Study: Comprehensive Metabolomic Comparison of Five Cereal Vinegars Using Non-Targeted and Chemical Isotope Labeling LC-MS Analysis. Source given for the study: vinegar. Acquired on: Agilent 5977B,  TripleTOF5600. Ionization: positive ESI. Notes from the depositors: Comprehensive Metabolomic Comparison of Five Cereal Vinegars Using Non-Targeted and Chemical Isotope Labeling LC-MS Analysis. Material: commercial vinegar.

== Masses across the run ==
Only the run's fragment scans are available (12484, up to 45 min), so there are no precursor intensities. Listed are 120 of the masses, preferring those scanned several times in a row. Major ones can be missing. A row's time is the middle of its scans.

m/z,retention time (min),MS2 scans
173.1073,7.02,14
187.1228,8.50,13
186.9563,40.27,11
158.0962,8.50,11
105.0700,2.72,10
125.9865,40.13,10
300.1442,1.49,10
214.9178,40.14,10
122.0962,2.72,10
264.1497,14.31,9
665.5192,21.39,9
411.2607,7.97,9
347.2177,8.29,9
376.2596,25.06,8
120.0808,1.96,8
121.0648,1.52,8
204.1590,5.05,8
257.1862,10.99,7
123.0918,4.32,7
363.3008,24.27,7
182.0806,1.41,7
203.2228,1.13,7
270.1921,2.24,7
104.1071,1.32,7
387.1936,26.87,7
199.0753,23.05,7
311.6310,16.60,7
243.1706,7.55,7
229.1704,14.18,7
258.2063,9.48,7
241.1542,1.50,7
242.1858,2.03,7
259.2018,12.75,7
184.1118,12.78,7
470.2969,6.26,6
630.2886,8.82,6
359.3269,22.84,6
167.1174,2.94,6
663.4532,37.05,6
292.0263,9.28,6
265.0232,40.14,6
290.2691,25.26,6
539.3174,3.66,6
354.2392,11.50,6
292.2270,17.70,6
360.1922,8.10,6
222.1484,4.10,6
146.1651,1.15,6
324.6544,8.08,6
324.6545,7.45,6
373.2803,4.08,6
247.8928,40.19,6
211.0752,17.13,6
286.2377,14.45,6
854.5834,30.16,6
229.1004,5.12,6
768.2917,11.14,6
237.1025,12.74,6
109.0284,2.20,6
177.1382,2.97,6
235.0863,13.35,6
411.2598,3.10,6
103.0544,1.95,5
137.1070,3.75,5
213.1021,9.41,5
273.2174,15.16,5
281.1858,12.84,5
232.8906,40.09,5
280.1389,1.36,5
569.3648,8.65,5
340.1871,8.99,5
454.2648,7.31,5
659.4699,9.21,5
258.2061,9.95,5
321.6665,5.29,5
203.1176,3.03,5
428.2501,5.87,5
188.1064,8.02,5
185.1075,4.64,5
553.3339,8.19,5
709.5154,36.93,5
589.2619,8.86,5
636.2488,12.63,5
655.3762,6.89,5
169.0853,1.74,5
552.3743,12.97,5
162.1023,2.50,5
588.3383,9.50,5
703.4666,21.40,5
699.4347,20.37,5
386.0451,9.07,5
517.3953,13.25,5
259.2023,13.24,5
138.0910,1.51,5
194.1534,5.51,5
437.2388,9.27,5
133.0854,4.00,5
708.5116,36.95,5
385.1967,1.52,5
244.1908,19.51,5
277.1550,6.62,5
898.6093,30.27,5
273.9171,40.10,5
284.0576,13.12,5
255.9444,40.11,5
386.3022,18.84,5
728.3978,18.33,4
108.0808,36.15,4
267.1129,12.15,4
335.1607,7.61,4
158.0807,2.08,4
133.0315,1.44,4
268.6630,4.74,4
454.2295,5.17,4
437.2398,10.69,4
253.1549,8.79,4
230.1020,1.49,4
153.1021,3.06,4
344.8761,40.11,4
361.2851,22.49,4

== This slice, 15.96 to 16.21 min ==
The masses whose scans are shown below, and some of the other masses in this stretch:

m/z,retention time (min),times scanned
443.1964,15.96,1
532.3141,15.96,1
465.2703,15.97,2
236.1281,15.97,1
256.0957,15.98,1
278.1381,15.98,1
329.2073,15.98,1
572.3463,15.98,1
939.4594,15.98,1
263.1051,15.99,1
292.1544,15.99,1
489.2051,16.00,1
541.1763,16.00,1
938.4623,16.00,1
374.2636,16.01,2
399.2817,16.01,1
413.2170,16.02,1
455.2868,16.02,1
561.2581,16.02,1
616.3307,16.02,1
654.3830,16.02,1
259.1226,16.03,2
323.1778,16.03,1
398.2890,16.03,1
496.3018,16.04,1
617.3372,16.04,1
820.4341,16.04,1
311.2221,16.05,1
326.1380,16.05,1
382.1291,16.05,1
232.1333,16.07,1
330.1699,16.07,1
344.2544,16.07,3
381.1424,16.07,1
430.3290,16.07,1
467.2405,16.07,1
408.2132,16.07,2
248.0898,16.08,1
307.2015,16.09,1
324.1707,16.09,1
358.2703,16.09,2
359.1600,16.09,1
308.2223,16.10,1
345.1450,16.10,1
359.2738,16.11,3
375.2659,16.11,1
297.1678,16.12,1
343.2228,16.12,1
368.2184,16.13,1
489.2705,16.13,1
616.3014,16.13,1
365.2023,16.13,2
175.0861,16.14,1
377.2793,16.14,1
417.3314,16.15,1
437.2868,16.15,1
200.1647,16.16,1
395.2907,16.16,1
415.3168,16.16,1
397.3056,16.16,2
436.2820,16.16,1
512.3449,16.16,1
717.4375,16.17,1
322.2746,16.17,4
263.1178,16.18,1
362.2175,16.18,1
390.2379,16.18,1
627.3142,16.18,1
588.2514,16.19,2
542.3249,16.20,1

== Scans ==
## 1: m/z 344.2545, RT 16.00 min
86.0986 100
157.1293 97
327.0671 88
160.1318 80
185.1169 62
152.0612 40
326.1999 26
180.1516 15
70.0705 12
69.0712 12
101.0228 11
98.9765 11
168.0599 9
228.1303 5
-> Composition C17H34N3O4+; not identified further. This scan alone may not settle the call. Much of the strong signal is not assigned to this ion.

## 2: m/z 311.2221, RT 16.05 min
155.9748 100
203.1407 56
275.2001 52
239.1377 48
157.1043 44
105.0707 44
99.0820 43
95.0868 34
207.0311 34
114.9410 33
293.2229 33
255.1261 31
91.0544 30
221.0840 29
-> Losses from the precursor: 2 H2O to 275.2001. Small ions: 105.0707 C8H9+, 91.0544 C7H7+. Often a marker: 91.0544 (benzyl or tropylium); isomers are possible.

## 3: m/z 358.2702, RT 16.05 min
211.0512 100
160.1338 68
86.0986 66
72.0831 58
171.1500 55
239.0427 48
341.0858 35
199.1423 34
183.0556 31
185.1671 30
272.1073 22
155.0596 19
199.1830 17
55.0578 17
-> Best ion formula, uncertain: C18H36N3O4+. Much of the strong signal is not assigned to this ion.

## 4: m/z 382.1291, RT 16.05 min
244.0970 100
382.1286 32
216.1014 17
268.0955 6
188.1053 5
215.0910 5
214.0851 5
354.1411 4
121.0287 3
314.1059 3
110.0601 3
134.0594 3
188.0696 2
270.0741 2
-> Best ion formula, uncertain: C21H20NO6+.
Peak formulas, by exact mass: 214.0851 = C13H12NO2+; 216.1014 = C13H14NO2+; 244.0970 = C14H14NO3+; 268.0955 = C16H14NO3+; 382.1286 = C21H20NO6+ (precursor)

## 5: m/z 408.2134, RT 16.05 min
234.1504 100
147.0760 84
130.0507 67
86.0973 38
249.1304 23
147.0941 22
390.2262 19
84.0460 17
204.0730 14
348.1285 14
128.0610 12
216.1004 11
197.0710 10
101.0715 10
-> Small ions: 147.0760 C5H11N2O3+, 130.0507 C5H8NO3+, 101.0715 C4H9N2O+, 86.0973 C5H12N+. Often a marker: 86.0973 (leucine or isoleucine immonium); isomers are possible.

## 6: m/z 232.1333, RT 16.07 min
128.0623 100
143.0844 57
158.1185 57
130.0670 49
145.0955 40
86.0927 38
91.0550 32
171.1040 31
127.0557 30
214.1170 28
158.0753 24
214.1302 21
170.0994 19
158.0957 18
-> Ion C14H18NO2+, likely [M+H]+ of C14H17NO2; structure open.

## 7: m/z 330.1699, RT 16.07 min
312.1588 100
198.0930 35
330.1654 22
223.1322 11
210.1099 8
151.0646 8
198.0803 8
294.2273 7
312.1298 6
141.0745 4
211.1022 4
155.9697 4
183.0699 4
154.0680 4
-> Losses from the precursor: H2O to 312.1588. Ranked ion formulas (unconfirmed): C14H29NNaO4S+, score 0.09.

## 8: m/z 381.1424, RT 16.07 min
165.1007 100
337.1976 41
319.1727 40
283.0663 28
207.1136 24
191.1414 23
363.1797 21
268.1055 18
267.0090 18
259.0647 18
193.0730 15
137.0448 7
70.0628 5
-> Ion C19H22N2NaO5+, likely [M+Na]+ of C19H22N2O5; structure open. Class: Cinnamic acids and derivatives. Another ion of the same compound would help confirm this.
Peak formulas, by exact mass: 137.0448 = C4H9O5+; 165.1007 = C7H14N2NaO+; 193.0730 = C11H10N2Na+; 259.0647 = C17H9NO2+•

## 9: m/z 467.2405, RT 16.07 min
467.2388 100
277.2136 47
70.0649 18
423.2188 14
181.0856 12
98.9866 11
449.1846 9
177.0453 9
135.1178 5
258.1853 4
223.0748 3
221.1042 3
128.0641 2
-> Small ions: 135.1178 C10H15+, 70.0649 C4H8N+. Often a marker: 70.0649 (proline immonium); isomers are possible.

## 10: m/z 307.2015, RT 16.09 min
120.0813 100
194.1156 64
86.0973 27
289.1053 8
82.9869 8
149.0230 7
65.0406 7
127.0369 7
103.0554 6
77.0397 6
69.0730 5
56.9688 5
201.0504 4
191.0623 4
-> Small ions: 120.0813 C8H10N+, 103.0554 C8H7+, 86.0973 C5H12N+, 77.0397 C6H5+. Often a marker: 120.0813 (phenylalanine immonium), 86.0973 (leucine or isoleucine immonium); isomers are possible.

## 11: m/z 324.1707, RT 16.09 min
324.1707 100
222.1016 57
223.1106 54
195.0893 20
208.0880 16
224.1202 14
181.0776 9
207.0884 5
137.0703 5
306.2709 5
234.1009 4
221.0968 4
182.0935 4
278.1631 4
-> Ion C19H22N3O2+, likely [M+H]+ of C19H21N3O2; structure open.
Peak formulas, by exact mass: 137.0703 = C7H9N2O+; 182.0935 = C8H12N3O2+; 208.0880 = C13H10N3+; 221.0968 = C16H13O+; 222.1016 = C14H12N3+; 224.1202 = C16H16O+•; 234.1009 = C15H12N3+ loss of C4H10O2; 324.1707 = C19H22N3O2+ (precursor)

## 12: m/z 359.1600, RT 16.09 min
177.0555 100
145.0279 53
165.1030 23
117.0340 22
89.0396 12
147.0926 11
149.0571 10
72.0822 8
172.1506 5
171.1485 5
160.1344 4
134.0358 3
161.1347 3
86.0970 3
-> Appears at about the same time as scan 8, and the two masses fit one molecule, C19H22N2O5, as [M+Na]+ there and [M+H]+ here. The ion is then C19H23N2O5+.
Peak formulas, by exact mass: 89.0396 = C7H5+; 117.0340 = C8H5O+; 145.0279 = C9H5O2+; 147.0926 = C9H11N2+; 165.1030 = C9H13N2O+; 177.0555 = C10H9O3+

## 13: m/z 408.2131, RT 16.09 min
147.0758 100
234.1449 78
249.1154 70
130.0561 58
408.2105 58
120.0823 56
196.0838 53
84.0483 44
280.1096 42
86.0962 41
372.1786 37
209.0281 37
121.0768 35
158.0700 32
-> Best ion formula, uncertain: C20H30N3O6+. This spectrum alone may not be enough to confirm it.
Structure candidates for C20H29N3O6 [M+H]+, most likely first: 0.11 CC(C)CC(NC(=O)CCC(N)C(=O)O)C(=O)NC(Cc1ccccc1)C(=O)O (in silico); 0.07 CCC(C)C(NC(=O)CCC(N)C(=O)O)C(=O)NC(Cc1ccccc1)C(=O)O; 0.82 none of these
Peak formulas, by exact mass: 86.0962 = C5H12N+; 121.0768 = C7H9N2+; 147.0758 = C5H11N2O3+; 196.0838 = C9H12N2O3+•; 234.1449 = C9H20N3O4+; 249.1154 = C17H15NO+•; 280.1096 = C18H16O3+•; 408.2105 = C20H30N3O6+ (precursor)

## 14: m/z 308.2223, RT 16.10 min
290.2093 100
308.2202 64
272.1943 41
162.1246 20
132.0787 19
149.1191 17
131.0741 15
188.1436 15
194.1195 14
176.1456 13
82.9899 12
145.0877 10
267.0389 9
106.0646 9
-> Ion C18H30NO3+, likely [M+H]+ of C18H29NO3; structure open.
Peak formulas, by exact mass: 106.0646 = C7H8N+; 131.0741 = C9H9N+•; 145.0877 = C10H11N+•; 149.1191 = C10H15N+•; 188.1436 = C13H18N+; 290.2093 = C18H28NO2+ loss of H2O; 308.2202 = C18H30NO3+ (precursor)

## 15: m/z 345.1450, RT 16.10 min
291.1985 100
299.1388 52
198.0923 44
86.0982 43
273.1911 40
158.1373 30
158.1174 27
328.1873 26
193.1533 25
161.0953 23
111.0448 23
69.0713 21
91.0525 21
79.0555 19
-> Losses from the precursor: CH2O2 to 299.1388. Small ions: 111.0448 C6H7O2+.

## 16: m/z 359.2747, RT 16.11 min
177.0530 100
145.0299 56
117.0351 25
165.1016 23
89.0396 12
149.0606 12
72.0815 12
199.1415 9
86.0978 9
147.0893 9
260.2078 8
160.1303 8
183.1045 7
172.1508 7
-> Best ion formula, uncertain: C18H36N3O4+. What was isolated is the M+1 isotope of that ion.

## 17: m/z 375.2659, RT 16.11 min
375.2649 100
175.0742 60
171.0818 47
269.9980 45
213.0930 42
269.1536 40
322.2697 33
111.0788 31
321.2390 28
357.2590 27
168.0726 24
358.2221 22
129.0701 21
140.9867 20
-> Small ions: 129.0701 C10H9+.

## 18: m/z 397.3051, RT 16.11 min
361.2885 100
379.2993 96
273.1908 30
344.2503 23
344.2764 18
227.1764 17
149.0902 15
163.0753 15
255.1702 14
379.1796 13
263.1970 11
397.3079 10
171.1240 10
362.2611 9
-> Best ion formula, uncertain: C22H41N2O4+. Another ion of the same compound would help confirm this.

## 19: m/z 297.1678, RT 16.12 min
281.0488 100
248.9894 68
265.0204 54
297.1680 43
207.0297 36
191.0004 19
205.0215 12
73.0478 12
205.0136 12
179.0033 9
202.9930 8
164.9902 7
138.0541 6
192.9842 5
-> Likely siloxane background ion.

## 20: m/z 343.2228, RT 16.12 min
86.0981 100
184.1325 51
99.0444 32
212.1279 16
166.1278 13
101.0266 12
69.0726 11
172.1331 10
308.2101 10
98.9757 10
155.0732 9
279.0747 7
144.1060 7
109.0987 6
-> Ion C17H31N2O5+, likely [M+H]+ of C17H30N2O5; structure open.

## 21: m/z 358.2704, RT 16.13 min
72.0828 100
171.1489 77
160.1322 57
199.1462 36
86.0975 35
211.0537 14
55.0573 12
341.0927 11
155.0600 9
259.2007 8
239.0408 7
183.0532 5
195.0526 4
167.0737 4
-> Ion C18H36N3O4+, likely [M+H]+ of C18H35N3O4; structure open.

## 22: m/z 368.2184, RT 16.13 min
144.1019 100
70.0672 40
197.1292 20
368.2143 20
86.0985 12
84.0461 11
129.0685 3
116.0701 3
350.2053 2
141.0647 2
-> Ion C18H30N3O5+, likely [M+H]+ of C18H29N3O5; structure open.
Structure candidates for C18H29N3O5 [M+H]+, most likely first: 0.10 CCOC(=O)C1CCCN1C(=O)C(NC(=O)C1CCC(=O)N1)C(C)CC (in silico); 0.90 none of these
Peak formulas, by exact mass: 144.1019 = C7H14NO2+; 197.1292 = C10H17N2O2+; 368.2143 = C18H30N3O5+ (precursor)

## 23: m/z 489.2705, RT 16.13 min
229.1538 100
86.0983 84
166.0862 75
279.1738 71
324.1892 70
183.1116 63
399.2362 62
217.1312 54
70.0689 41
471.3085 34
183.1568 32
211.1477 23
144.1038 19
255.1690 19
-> Unknown.

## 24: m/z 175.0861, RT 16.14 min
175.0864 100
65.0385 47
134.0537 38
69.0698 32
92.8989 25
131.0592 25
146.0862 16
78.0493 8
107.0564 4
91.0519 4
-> Best ion formula, uncertain: C10H11N2O+. This spectrum alone may not be enough to confirm it.

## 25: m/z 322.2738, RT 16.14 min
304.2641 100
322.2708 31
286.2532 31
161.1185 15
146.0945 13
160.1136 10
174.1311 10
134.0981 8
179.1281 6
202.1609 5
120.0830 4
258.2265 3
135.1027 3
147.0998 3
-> Losses from the precursor: H2O to 304.2641, 2 H2O to 286.2532. Ranked ion formulas (unconfirmed): C20H36NO2+, score 0.84. Top candidate: [M+H]+ of C20H35NO2. Under C20H36NO2+: peaks explained: 304.2641 C20H34NO+, 286.2532 C20H32N+.

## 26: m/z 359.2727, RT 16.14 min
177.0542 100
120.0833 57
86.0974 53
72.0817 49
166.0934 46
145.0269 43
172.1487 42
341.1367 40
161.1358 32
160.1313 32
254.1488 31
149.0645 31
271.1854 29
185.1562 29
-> Composition C18H36N3O4+; not identified further. What was isolated is the M+1 isotope of that ion.

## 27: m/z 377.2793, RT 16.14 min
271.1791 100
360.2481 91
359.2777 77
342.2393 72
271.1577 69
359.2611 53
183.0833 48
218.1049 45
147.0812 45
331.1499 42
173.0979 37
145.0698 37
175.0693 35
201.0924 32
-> Not annotated.

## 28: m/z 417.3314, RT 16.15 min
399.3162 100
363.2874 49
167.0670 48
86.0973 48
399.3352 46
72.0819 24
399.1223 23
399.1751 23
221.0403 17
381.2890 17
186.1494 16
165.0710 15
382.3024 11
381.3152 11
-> Small ions: 86.0973 C5H12N+, 72.0819 C4H10N+. Often a marker: 86.0973 (leucine or isoleucine immonium); isomers are possible.

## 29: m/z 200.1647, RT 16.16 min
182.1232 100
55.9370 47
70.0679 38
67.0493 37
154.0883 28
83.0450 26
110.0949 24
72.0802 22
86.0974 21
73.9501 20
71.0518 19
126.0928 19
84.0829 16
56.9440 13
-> Best ion formula, uncertain: C11H22NO2+. Much of the strong signal is not assigned to this ion.

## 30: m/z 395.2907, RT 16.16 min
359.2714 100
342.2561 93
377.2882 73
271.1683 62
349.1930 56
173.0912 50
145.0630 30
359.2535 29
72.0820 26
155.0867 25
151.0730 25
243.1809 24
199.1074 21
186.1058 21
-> Losses from the precursor: 2 H2O to 359.2714. Small ions: 155.0867 C12H11+, 72.0820 C4H10N+.

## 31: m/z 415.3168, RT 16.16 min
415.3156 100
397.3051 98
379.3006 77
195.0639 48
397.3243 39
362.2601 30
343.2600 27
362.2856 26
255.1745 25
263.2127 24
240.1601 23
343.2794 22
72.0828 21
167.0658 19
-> Losses from the precursor: H2O to 397.3051.

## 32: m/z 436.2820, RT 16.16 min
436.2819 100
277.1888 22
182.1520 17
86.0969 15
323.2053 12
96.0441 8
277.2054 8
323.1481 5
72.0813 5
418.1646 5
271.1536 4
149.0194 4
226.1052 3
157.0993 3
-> Small ions: 86.0969 C5H12N+, 72.0813 C4H10N+. Often a marker: 86.0969 (leucine or isoleucine immonium); isomers are possible.

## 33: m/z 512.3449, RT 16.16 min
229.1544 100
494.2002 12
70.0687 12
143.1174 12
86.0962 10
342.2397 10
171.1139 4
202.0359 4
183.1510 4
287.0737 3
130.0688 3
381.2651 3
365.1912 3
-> Ion C25H46N5O6+, likely [M+H]+ of C25H45N5O6; structure open.
Peak formulas, by exact mass: 86.0962 = C5H12N+; 143.1174 = C7H15N2O+; 171.1139 = C8H15N2O2+; 229.1544 = C11H21N2O3+; 342.2397 = C17H32N3O4+

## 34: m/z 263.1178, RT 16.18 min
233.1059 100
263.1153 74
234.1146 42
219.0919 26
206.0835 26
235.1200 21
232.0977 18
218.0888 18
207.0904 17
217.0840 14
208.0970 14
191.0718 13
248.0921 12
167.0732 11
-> Ranked ion formulas (unconfirmed): C17H15N2O+, score 0.79. Top candidate: [M+H]+ of C17H14N2O. Under C17H15N2O+: fragment formulas: 233.1059 C16H13N2+, 219.0919 C15H11N2+, 207.0904 C14H11N2+. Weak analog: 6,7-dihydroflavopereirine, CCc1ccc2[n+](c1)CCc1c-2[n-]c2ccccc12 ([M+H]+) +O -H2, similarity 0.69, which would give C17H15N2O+.

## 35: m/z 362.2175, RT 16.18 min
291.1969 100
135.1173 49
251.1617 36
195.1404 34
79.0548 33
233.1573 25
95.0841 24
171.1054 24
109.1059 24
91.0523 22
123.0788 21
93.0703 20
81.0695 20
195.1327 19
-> Best ion formula, uncertain: C17H32NO7+. This scan alone may not settle the call.

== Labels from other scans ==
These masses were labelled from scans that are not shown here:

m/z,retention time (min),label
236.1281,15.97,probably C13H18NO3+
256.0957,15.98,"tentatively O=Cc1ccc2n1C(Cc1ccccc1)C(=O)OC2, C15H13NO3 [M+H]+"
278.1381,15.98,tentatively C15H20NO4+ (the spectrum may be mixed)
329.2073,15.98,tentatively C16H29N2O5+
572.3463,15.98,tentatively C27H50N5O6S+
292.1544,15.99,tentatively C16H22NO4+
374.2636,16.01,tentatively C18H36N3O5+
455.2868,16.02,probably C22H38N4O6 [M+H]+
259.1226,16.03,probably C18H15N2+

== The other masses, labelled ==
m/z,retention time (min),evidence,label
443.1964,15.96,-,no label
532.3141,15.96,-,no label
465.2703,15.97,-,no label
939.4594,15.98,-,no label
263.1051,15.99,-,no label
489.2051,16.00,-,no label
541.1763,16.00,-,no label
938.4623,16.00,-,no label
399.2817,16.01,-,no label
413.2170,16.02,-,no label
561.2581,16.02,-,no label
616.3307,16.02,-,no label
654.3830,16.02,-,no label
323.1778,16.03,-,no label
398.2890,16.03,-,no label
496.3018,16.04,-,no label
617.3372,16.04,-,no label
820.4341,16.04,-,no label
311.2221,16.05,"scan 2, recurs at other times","no label (perhaps background, or a peak's tail)"
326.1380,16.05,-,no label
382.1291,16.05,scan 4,tentatively C21H20NO6+
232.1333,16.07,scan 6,probably C14H17NO2 [M+H]+
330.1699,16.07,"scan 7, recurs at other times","no label (perhaps background, or a peak's tail)"
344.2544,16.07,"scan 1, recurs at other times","probably C17H34N3O4+ (the spectrum may be mixed) (perhaps background, or a peak's tail)"
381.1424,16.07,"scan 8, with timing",probably [M+Na]+ of the molecule that gives 359.1600 (C19H22N2O5)
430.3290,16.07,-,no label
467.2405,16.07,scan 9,no label
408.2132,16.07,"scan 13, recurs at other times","tentatively C20H30N3O6+ (perhaps background, or a peak's tail)"
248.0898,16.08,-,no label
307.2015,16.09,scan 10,no label
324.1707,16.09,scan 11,probably C19H21N3O2 [M+H]+
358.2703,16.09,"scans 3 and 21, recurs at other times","probably C18H35N3O4 [M+H]+ (perhaps background, or a peak's tail)"
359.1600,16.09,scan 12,probably C19H22N2O5 [M+H]+
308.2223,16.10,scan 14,probably C18H29NO3 [M+H]+
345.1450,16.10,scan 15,no label
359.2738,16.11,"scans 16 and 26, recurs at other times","perhaps an isotope peak of C18H36N3O4+ (perhaps background, or a peak's tail)"
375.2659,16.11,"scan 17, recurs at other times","no label (perhaps background, or a peak's tail)"
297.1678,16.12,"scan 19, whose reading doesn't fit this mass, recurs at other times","no label (perhaps background, or a peak's tail)"
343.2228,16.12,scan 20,probably C17H30N2O5 [M+H]+
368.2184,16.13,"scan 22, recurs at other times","probably C18H29N3O5 [M+H]+ (perhaps background, or a peak's tail)"
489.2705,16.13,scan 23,no label
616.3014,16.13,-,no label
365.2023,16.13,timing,probably [M+Na]+ of the molecule that gives 343.2228 (C17H30N2O5)
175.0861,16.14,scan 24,tentatively C10H11N2O+
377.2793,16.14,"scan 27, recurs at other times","no label (perhaps background, or a peak's tail)"
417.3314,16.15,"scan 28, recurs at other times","no label (perhaps background, or a peak's tail)"
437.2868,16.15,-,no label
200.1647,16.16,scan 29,tentatively C11H22NO2+ (the spectrum may be mixed)
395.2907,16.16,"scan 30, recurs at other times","no label (perhaps background, or a peak's tail)"
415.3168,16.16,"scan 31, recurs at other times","no label (perhaps background, or a peak's tail)"
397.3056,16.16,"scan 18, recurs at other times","tentatively C22H41N2O4+ (perhaps background, or a peak's tail)"
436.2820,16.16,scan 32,no label
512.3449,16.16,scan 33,probably C25H45N5O6 [M+H]+
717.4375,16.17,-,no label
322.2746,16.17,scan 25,no label
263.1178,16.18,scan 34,no label
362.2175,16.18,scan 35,tentatively C17H32NO7+
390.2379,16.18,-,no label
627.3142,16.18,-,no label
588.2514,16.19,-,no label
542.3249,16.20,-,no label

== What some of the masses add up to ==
- At 16.09 min, 2 masses probably come from one molecule, C19H22N2O5: 359.1600 [M+H]+ and 381.1424 [M+Na]+.
- At 16.12 min, 2 masses probably come from one molecule, C17H30N2O5: 343.2228 [M+H]+ and 365.2023 [M+Na]+.